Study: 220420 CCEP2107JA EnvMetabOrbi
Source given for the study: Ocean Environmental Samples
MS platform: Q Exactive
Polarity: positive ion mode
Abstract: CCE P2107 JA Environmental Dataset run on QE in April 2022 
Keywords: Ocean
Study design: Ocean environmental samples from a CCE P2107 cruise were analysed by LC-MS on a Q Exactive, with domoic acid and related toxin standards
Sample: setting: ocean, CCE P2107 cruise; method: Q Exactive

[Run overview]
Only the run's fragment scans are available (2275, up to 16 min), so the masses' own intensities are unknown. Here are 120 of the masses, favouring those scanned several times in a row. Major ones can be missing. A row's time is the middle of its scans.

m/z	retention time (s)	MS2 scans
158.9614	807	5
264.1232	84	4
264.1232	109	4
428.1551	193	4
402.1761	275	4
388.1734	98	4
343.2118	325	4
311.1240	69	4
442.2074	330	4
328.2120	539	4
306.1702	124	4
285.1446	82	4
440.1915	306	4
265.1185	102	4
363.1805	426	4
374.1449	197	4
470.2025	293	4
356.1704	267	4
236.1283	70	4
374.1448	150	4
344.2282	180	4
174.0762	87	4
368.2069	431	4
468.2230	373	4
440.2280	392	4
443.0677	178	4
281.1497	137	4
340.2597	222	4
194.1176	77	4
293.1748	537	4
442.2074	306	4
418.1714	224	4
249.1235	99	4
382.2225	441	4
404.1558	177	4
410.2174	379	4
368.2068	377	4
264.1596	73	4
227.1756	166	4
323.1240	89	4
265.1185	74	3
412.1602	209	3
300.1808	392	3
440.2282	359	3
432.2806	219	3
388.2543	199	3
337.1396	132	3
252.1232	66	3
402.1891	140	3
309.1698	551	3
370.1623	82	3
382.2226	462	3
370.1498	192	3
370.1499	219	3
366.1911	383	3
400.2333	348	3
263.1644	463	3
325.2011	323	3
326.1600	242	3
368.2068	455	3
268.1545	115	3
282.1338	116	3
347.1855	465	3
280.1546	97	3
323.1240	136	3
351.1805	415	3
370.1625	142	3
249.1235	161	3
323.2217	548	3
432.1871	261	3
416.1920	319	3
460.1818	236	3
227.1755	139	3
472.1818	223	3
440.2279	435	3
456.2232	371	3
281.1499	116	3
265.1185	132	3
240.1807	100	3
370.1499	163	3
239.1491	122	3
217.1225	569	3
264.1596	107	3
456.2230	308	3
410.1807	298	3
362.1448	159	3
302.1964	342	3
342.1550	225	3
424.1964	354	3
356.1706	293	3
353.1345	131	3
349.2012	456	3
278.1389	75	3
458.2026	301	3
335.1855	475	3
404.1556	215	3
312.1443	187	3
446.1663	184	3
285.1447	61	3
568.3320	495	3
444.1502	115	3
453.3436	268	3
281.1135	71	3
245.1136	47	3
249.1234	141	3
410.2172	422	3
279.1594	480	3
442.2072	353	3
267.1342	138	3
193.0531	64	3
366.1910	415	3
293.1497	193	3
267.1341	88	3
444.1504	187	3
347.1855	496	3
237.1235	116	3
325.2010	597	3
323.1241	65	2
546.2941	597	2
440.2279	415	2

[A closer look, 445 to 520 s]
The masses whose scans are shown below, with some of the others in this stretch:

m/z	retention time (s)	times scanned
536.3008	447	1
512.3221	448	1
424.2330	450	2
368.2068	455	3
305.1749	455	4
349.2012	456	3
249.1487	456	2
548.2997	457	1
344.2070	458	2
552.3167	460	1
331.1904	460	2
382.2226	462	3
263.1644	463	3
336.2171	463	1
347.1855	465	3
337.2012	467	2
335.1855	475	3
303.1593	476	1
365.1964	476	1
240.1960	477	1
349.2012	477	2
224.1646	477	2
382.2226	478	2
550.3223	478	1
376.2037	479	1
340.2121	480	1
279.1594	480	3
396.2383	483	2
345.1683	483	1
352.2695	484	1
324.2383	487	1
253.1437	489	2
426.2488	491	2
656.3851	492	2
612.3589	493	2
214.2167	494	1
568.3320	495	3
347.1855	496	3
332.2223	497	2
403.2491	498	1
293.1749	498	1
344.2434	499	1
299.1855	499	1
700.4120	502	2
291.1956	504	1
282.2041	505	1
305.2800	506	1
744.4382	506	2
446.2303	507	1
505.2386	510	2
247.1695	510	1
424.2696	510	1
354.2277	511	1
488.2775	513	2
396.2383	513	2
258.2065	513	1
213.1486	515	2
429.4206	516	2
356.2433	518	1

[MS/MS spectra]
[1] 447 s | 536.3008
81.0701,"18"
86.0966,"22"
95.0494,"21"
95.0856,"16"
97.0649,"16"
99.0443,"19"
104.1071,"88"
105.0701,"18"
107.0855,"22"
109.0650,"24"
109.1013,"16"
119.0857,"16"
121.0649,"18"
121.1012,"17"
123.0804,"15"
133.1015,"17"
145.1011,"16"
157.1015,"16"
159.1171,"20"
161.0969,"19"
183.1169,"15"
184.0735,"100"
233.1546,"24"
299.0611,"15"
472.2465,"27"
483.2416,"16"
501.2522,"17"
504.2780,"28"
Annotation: By mass alone: 159.1171 C12H15+, 157.1015 C12H13+, 145.1011 C11H13+, 133.1015 C10H13+, 123.0804 C8H11O+, 121.1012 C9H13+, 121.0649 C8H9O+, 119.0857 C9H11+, 109.1013 C8H13+, 109.0650 C7H9O+, 107.0855 C8H11+, 105.0701 C8H9+, 104.1071 C5H14NO+, 99.0443 C5H7O2+, 97.0649 C6H9O+, 95.0856 C7H11+, 95.0494 C6H7O+, 86.0966 C5H12N+, 81.0701 C6H9+. Often a marker: 104.1071 (choline); isomers are possible. Formula: undetermined. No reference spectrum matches.

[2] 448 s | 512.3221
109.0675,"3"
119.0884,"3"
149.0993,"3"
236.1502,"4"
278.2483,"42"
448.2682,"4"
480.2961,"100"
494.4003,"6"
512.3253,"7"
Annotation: Precursor loses CH4O to 480.2961. Tentative formulas, best first: C27H46NO8+, score 0.16. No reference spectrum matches.

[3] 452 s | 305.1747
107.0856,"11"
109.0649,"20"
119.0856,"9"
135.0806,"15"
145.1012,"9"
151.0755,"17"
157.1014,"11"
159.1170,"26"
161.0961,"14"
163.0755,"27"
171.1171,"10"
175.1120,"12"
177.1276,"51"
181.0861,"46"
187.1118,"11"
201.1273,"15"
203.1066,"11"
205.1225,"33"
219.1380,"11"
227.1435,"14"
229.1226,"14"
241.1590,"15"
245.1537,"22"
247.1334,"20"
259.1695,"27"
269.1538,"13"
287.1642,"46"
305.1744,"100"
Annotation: Precursor loses H2O to 287.1642, CH2O2 to 259.1695, C2H4O2 to 245.1537, C6H10O4 to 159.1170. By mass alone: 171.1171 C13H15+, 159.1170 C12H15+, 157.1014 C12H13+, 151.0755 C9H11O2+, 145.1012 C11H13+, 135.0806 C9H11O+, 119.0856 C9H11+, 109.0649 C7H9O+, 107.0856 C8H11+. Formula: undetermined. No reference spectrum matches.

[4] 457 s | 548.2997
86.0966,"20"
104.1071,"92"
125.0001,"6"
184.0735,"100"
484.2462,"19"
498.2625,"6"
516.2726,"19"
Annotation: Precursor loses CH4O to 516.2726. By mass alone: 104.1071 C5H14NO+, 86.0966 C5H12N+. Often a marker: 104.1071 (choline); isomers are possible. Tentative formulas, best first: C26H47NO9P+, score 0.10. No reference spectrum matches.

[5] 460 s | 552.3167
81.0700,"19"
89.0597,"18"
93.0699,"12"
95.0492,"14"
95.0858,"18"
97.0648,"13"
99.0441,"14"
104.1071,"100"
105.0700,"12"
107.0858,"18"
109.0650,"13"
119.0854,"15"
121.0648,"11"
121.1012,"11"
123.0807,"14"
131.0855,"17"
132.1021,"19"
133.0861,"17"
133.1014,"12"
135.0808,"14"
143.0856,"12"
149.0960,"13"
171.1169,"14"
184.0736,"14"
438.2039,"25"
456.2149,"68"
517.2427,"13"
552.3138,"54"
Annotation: Tentative formulas, best first: C29H46NO9+, score 0.73. Under C29H46NO9+: assigned ions: 171.1169 C13H15+, 149.0960 C10H13O+, 143.0856 C11H11+, 135.0808 C9H11O+, 133.1014 C10H13+, 133.0861 C6H13O3+, 131.0855 C10H11+, 123.0807 C8H11O+, 121.1012 C9H13+, 121.0648 C8H9O+, 119.0854 C9H11+, 109.0650 C7H9O+, 107.0858 C8H11+, 105.0700 C8H9+, 99.0441 C5H7O2+, 97.0648 C6H9O+, 95.0858 C7H11+, 95.0492 C6H7O+, 93.0699 C7H9+, 89.0597 C4H9O2+, 81.0700 C6H9+. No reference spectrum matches.

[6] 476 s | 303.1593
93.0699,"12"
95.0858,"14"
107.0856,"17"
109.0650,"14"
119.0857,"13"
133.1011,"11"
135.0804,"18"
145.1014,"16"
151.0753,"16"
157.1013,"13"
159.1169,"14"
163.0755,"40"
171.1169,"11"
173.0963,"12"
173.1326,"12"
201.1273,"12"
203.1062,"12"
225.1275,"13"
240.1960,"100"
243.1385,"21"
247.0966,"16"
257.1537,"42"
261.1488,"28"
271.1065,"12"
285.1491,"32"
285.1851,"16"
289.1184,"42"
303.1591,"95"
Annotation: Composition C18H23O4+; not identified further. Confidence 1.00.
Fragment ions:
  m/z 93.0699 C7H9+
  m/z 95.0858 C7H11+
  m/z 107.0856 C8H11+
  m/z 109.0650 C7H9O+
  m/z 119.0857 C9H11+
  m/z 133.1011 C10H13+
  m/z 135.0804 C9H11O+
  m/z 145.1014 C11H13+
  m/z 151.0753 C9H11O2+
  m/z 157.1013 C12H13+
  m/z 159.1169 C12H15+
  m/z 163.0755 C10H11O2+
  m/z 171.1169 C13H15+
  m/z 173.0963 C12H13O+
  m/z 173.1326 C13H17+
  m/z 201.1273 C14H17O+
  m/z 203.1062 C13H15O2+
  m/z 225.1275 C16H17O+
  m/z 243.1385 C16H19O2+
  m/z 247.0966 C14H15O4+
  m/z 257.1537 C17H21O2+
  m/z 261.1488 C16H21O3+
  m/z 285.1491 C18H21O3+
  m/z 303.1591 precursor

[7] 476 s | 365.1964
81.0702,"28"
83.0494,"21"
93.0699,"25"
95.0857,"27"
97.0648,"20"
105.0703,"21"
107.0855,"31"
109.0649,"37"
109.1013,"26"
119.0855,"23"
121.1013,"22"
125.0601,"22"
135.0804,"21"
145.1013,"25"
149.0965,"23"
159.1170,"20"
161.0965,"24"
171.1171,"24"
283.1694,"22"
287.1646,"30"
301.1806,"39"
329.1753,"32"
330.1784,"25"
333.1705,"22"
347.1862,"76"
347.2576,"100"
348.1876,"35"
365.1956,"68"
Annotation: C20H29O6+; most likely C20H28O6 as [M+H]+. No structure assigned. Confidence 0.94.
Fragment ions:
  m/z 81.0702 C6H9+
  m/z 83.0494 C5H7O+
  m/z 93.0699 C7H9+
  m/z 95.0857 C7H11+
  m/z 97.0648 C6H9O+
  m/z 105.0703 C8H9+
  m/z 107.0855 C8H11+
  m/z 109.0649 C7H9O+
  m/z 109.1013 C8H13+
  m/z 119.0855 C9H11+
  m/z 121.1013 C9H13+
  m/z 125.0601 C7H9O2+
  m/z 135.0804 C9H11O+
  m/z 145.1013 C11H13+
  m/z 149.0965 C10H13O+
  m/z 159.1170 C12H15+
  m/z 161.0965 C11H13O+
  m/z 171.1171 C13H15+
  m/z 283.1694 C19H23O2+
  m/z 287.1646 C18H23O3+
  m/z 301.1806 C19H25O3+
  m/z 329.1753 C20H25O4+
  m/z 333.1705 C19H25O5+
  m/z 347.1862 C20H27O5+
  m/z 365.1956 precursor

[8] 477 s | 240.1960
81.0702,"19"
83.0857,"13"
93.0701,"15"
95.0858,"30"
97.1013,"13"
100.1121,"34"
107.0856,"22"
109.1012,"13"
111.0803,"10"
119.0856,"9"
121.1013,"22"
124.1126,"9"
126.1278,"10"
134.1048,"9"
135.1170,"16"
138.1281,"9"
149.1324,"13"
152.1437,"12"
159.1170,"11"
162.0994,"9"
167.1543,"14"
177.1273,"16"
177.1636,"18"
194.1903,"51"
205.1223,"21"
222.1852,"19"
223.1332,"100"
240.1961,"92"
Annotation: Composition C14H26NO2+; not identified further. Confidence 0.98.
Fragment ions:
  m/z 81.0702 C6H9+
  m/z 83.0857 C6H11+
  m/z 93.0701 C7H9+
  m/z 95.0858 C7H11+
  m/z 97.1013 C7H13+
  m/z 100.1121 C6H14N+
  m/z 107.0856 C8H11+
  m/z 109.1012 C8H13+
  m/z 111.0803 C7H11O+
  m/z 119.0856 C9H11+
  m/z 121.1013 C9H13+
  m/z 124.1126 C8H14N+
  m/z 126.1278 C8H16N+
  m/z 135.1170 C10H15+
  m/z 138.1281 C9H16N+
  m/z 149.1324 C11H17+
  m/z 152.1437 C10H18N+
  m/z 159.1170 C12H15+
  m/z 177.1273 C12H17O+
  m/z 177.1636 C13H21+
  m/z 194.1903 C13H24N+
  m/z 222.1852 C14H24NO+
  m/z 240.1961 precursor

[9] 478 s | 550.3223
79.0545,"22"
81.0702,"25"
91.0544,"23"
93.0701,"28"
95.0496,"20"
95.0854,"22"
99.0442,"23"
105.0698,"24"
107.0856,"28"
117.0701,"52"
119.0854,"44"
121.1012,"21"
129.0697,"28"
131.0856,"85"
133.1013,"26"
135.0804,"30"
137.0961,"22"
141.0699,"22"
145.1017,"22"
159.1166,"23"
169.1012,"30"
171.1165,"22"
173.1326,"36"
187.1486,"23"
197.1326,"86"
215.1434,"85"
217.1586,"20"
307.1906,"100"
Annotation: C26H48NO11+; most likely C26H44O11 as [M+NH4]+. No structure assigned. Confidence 0.88.
Fragment ions:
  m/z 79.0545 C6H7+
  m/z 81.0702 C6H9+
  m/z 91.0544 C7H7+
  m/z 93.0701 C7H9+
  m/z 95.0496 C6H7O+
  m/z 95.0854 C7H11+
  m/z 99.0442 C5H7O2+
  m/z 105.0698 C8H9+
  m/z 107.0856 C8H11+
  m/z 117.0701 C9H9+
  m/z 119.0854 C9H11+
  m/z 121.1012 C9H13+
  m/z 129.0697 C10H9+
  m/z 131.0856 C10H11+
  m/z 133.1013 C10H13+
  m/z 135.0804 C9H11O+
  m/z 137.0961 C9H13O+
  m/z 141.0699 C11H9+
  m/z 145.1017 C11H13+
  m/z 159.1166 C12H15+
  m/z 169.1012 C13H13+
  m/z 171.1165 C13H15+
  m/z 173.1326 C13H17+
  m/z 187.1486 C14H19+
  m/z 197.1326 C15H17+
  m/z 215.1434 C15H19O+
  m/z 217.1586 C15H21O+

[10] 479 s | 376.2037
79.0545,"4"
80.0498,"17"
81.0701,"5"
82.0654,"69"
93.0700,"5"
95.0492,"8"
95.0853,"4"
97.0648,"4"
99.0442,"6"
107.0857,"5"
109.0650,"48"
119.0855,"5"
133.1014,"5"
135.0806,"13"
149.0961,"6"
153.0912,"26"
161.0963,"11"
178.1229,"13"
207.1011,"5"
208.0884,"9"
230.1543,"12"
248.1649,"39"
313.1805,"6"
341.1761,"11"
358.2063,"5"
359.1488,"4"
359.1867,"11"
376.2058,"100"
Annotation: By mass alone: 153.0912 C9H13O2+, 149.0961 C10H13O+, 135.0806 C9H11O+, 133.1014 C10H13+, 119.0855 C9H11+, 109.0650 C7H9O+, 107.0857 C8H11+, 99.0442 C5H7O2+, 97.0648 C6H9O+, 95.0853 C7H11+, 95.0492 C6H7O+, 93.0700 C7H9+, 82.0654 C5H8N+, 81.0701 C6H9+, 80.0498 C5H6N+, 79.0545 C6H7+. Tentative formulas, best first: C22H31ClNO2+, score 0.35. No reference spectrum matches.

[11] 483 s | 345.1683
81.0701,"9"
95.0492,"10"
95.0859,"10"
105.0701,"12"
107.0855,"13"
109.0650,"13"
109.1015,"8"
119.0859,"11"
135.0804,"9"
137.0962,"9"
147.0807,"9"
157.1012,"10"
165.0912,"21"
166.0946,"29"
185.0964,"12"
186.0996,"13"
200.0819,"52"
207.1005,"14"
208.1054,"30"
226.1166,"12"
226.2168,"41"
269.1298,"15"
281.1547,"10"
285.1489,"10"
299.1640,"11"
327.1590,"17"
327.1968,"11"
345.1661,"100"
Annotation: Precursor loses H2O to 327.1590, CH2O2 to 299.1640. By mass alone: 165.0912 C10H13O2+, 157.1012 C12H13+, 137.0962 C9H13O+, 135.0804 C9H11O+, 119.0859 C9H11+, 109.1015 C8H13+, 109.0650 C7H9O+, 107.0855 C8H11+, 105.0701 C8H9+, 95.0859 C7H11+, 95.0492 C6H7O+, 81.0701 C6H9+. Formula: undetermined. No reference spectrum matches.

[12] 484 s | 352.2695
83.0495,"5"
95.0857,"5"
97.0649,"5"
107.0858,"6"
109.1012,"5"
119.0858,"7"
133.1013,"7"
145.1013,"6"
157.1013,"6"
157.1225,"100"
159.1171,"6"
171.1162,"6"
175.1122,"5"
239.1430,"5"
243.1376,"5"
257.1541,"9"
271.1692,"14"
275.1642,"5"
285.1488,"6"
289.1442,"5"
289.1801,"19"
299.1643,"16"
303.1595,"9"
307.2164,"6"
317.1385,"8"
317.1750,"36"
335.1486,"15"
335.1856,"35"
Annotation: C17H38NO6+; most likely C17H34O6 as [M+NH4]+. No structure assigned. Much of the strong signal is not assigned to this ion.

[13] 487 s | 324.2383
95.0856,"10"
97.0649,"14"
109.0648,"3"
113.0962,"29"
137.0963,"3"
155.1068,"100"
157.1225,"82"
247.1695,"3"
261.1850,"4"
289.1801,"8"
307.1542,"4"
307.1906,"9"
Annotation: Tentatively 2-[2-[2-(2-hydroxyethoxy)ethoxy]ethoxy]ethyl heptanoate, CCCCCCC(=O)OCCOCCOCCOCCO or a related isomer (C15H30O6, [M+NH4]+). Confidence 0.51.
Fragment ions:
  m/z 95.0856 C7H11+
  m/z 97.0649 C6H9O+
  m/z 113.0962 C7H13O+
  m/z 155.1068 C9H15O2+
  m/z 157.1225 C9H17O2+
Structure candidates for C15H30O6 [M+NH4]+, most likely first:
  2-[2-[2-(2-hydroxyethoxy)ethoxy]ethoxy]ethyl heptanoate, CCCCCCC(=O)OCCOCCOCCOCCO, p=0.41
  none of these, p=0.59

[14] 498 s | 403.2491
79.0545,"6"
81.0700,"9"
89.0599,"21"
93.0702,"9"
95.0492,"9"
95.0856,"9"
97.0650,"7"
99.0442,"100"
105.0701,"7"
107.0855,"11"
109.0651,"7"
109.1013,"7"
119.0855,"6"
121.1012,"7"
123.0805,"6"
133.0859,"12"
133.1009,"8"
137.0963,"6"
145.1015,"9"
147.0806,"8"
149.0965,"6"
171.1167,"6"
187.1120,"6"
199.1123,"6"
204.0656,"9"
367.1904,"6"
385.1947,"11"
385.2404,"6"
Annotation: Tentative formulas, best first: C24H35O5+, score 0.76. Top candidate: [M+H]+ of C24H34O5. Under C24H35O5+: peaks explained: 199.1123 C14H15O+, 187.1120 C13H15O+, 171.1167 C13H15+, 149.0965 C10H13O+, 147.0806 C10H11O+, 145.1015 C11H13+, 137.0963 C9H13O+, 133.1009 C10H13+, 123.0805 C8H11O+, 121.1012 C9H13+, 119.0855 C9H11+, 109.1013 C8H13+, 109.0651 C7H9O+, 107.0855 C8H11+, 105.0701 C8H9+, 99.0442 C5H7O2+, 97.0650 C6H9O+, 95.0856 C7H11+, 95.0492 C6H7O+, 93.0702 C7H9+, 81.0700 C6H9+, 79.0545 C6H7+. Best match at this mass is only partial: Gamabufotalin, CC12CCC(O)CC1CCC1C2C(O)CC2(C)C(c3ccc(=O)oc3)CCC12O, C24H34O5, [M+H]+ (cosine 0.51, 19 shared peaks). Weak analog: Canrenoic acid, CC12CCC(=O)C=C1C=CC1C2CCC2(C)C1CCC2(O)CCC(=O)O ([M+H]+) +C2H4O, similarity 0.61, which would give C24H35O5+.

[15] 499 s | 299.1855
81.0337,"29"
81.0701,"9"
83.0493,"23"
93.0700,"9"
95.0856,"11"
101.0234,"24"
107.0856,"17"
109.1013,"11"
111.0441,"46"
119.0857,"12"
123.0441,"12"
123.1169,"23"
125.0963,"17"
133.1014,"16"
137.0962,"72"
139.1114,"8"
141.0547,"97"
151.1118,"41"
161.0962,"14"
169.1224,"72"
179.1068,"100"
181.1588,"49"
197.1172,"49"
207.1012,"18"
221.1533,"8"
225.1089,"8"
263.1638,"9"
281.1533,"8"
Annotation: C16H27O5+; most likely C16H26O5 as [M+H]+. No structure assigned. Confidence 0.85.
Fragment ions:
  m/z 81.0337 C5H5O+
  m/z 81.0701 C6H9+
  m/z 83.0493 C5H7O+
  m/z 93.0700 C7H9+
  m/z 95.0856 C7H11+
  m/z 101.0234 C4H5O3+
  m/z 107.0856 C8H11+
  m/z 109.1013 C8H13+
  m/z 111.0441 C6H7O2+
  m/z 119.0857 C9H11+
  m/z 123.0441 C7H7O2+
  m/z 123.1169 C9H15+
  m/z 125.0963 C8H13O+
  m/z 133.1014 C10H13+
  m/z 137.0962 C9H13O+
  m/z 139.1114 C9H15O+
  m/z 141.0547 C7H9O3+
  m/z 151.1118 C10H15O+
  m/z 161.0962 C11H13O+
  m/z 169.1224 C10H17O2+
  m/z 179.1068 C11H15O2+
  m/z 181.1588 C12H21O+
  m/z 197.1172 C11H17O3+
  m/z 221.1533 C14H21O2+
  m/z 263.1638 C16H23O3+

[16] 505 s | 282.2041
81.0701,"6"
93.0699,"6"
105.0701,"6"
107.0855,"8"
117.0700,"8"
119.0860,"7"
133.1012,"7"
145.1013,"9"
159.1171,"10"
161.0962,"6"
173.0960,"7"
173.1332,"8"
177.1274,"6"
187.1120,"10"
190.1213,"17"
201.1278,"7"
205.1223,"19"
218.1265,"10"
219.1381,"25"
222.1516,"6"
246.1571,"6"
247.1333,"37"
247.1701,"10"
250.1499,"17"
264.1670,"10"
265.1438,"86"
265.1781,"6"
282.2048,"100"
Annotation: By mass alone: 81.0701 C6H9+. Formula: undetermined. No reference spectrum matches.

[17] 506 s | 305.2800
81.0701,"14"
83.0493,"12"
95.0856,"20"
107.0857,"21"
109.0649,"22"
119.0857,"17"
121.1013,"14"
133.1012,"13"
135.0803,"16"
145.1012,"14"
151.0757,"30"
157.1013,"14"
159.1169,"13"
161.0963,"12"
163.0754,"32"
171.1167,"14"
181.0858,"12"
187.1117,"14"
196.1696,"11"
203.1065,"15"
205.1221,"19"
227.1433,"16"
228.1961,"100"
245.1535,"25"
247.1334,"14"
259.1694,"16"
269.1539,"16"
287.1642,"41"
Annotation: By mass alone: 95.0856 C7H11+, 83.0493 C5H7O+, 81.0701 C6H9+. Formula: undetermined. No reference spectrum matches.

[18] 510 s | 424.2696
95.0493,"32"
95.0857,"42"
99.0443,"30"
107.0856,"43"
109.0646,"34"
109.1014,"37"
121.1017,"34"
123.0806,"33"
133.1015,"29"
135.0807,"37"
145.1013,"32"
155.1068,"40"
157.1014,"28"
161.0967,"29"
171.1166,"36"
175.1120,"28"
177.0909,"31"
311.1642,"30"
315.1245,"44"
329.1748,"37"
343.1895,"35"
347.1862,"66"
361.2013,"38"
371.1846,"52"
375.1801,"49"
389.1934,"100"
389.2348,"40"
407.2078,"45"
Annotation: C23H38NO6+; most likely C23H34O6 as [M+NH4]+. No structure assigned. Confidence 0.88.
Fragment ions:
  m/z 95.0493 C6H7O+
  m/z 95.0857 C7H11+
  m/z 99.0443 C5H7O2+
  m/z 107.0856 C8H11+
  m/z 109.0646 C7H9O+
  m/z 109.1014 C8H13+
  m/z 121.1017 C9H13+
  m/z 123.0806 C8H11O+
  m/z 133.1015 C10H13+
  m/z 135.0807 C9H11O+
  m/z 145.1013 C11H13+
  m/z 155.1068 C9H15O2+
  m/z 157.1014 C12H13+
  m/z 161.0967 C11H13O+
  m/z 171.1166 C13H15+
  m/z 175.1120 C12H15O+
  m/z 177.0909 C11H13O2+
  m/z 311.1642 C20H23O3+
  m/z 329.1748 C20H25O4+
  m/z 347.1862 C20H27O5+
  m/z 361.2013 C21H29O5+

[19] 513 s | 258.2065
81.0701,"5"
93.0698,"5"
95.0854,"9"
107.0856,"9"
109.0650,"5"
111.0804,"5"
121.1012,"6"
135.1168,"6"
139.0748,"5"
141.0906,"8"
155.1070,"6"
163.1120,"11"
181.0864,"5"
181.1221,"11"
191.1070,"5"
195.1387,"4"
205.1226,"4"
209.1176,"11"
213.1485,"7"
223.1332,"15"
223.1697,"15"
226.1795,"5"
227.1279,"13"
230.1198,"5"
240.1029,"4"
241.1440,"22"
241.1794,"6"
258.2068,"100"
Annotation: Ion formula probably C14H28NO3+. Confidence 0.90.
Fragment ions:
  m/z 81.0701 C6H9+
  m/z 93.0698 C7H9+
  m/z 95.0854 C7H11+
  m/z 107.0856 C8H11+
  m/z 109.0650 C7H9O+
  m/z 111.0804 C7H11O+
  m/z 121.1012 C9H13+
  m/z 135.1168 C10H15+
  m/z 139.0748 C8H11O2+
  m/z 141.0906 C8H13O2+
  m/z 155.1070 C9H15O2+
  m/z 163.1120 C11H15O+
  m/z 181.1221 C11H17O2+
  m/z 195.1387 C12H19O2+
  m/z 213.1485 C12H21O3+
  m/z 223.1697 C14H23O2+
  m/z 226.1795 C13H24NO2+
  m/z 241.1794 C14H25O3+
  m/z 258.2068 precursor

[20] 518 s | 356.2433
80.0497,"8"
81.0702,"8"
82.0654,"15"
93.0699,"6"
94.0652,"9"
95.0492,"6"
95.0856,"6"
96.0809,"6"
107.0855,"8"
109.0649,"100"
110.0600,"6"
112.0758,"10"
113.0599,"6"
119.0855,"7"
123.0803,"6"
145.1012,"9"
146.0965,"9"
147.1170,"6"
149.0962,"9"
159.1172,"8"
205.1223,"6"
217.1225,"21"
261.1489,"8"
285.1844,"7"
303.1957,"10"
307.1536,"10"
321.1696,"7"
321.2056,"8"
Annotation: C19H34NO5+; most likely C19H30O5 as [M+NH4]+. No structure assigned. Confidence 0.79.
Fragment ions:
  m/z 81.0702 C6H9+
  m/z 93.0699 C7H9+
  m/z 95.0492 C6H7O+
  m/z 95.0856 C7H11+
  m/z 107.0855 C8H11+
  m/z 109.0649 C7H9O+
  m/z 113.0599 C6H9O2+
  m/z 119.0855 C9H11+
  m/z 123.0803 C8H11O+
  m/z 145.1012 C11H13+
  m/z 147.1170 C11H15+
  m/z 149.0962 C10H13O+
  m/z 159.1172 C12H15+
  m/z 261.1489 C16H21O3+
  m/z 285.1844 C19H25O2+
  m/z 303.1957 C19H27O3+
  m/z 321.2056 C19H29O4+

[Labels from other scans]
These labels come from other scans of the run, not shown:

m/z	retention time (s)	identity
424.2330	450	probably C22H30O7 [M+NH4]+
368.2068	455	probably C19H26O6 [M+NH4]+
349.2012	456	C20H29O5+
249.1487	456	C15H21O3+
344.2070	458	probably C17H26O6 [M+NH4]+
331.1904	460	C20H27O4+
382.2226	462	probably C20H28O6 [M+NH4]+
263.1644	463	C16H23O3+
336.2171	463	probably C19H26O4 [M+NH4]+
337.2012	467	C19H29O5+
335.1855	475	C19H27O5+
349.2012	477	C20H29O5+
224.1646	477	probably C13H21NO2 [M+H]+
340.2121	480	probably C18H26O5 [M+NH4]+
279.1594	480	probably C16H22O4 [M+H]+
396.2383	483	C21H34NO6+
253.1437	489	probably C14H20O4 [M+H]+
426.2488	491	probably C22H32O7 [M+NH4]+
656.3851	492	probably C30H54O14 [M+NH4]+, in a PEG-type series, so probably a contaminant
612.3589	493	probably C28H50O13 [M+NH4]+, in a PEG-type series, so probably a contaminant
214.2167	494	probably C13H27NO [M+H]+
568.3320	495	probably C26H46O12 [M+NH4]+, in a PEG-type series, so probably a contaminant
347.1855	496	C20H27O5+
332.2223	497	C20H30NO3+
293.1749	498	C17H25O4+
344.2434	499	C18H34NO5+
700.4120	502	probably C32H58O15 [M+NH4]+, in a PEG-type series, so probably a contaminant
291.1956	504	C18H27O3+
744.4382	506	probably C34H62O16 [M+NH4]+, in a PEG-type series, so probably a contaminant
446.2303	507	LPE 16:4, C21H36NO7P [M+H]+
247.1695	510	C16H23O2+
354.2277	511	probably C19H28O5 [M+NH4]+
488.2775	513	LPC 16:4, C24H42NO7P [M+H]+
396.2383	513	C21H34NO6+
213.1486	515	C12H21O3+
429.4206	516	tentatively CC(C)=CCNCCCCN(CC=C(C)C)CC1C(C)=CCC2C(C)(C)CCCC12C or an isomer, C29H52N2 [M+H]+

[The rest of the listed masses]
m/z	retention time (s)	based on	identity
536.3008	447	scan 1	unlabelled
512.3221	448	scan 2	unlabelled
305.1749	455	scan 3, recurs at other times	unlabelled (perhaps background, or a peak's tail)
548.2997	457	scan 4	unlabelled
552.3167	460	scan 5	unlabelled
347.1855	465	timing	probably [M+H-H2O]+ of the molecule that gives 382.2226 (C20H28O6)
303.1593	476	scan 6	C18H23O4+
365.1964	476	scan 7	probably C20H28O6 [M+H]+
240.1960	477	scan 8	C14H26NO2+
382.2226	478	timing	probably [M+NH4]+ of the molecule that gives 365.1964 (C20H28O6)
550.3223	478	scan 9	probably C26H44O11 [M+NH4]+
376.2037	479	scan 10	unlabelled
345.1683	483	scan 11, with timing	probably [M+K]+ of the molecule that gives 324.2383 (C15H30O6), usually a lab contaminant
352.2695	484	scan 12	probably C17H34O6 [M+NH4]+ (the spectrum may be mixed)
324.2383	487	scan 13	tentatively 2-[2-[2-(2-hydroxyethoxy)ethoxy]ethoxy]ethyl heptanoate or an isomer, C15H30O6 [M+NH4]+, usually a lab contaminant
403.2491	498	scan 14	unlabelled
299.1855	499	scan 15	probably C16H26O5 [M+H]+
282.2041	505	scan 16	unlabelled
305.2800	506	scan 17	unlabelled
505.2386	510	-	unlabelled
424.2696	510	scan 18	probably C23H34O6 [M+NH4]+
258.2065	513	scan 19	tentatively C14H28NO3+
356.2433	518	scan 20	probably C19H30O5 [M+NH4]+

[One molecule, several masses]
- At 462 s, 2 masses probably come from one molecule, C20H28O6: 382.2226 [M+NH4]+ and 347.1855 [M+H-H2O]+.
- At 476 s, 2 masses probably come from one molecule, C20H28O6: 365.1964 [M+H]+ and 382.2226 [M+NH4]+.
- At 487 s, 2 masses probably come from one molecule, tentatively 2-[2-[2-(2-hydroxyethoxy)ethoxy]ethoxy]ethyl heptanoate or an isomer (C15H30O6), usually a lab contaminant: 324.2383 [M+NH4]+ and 345.1683 [M+K]+.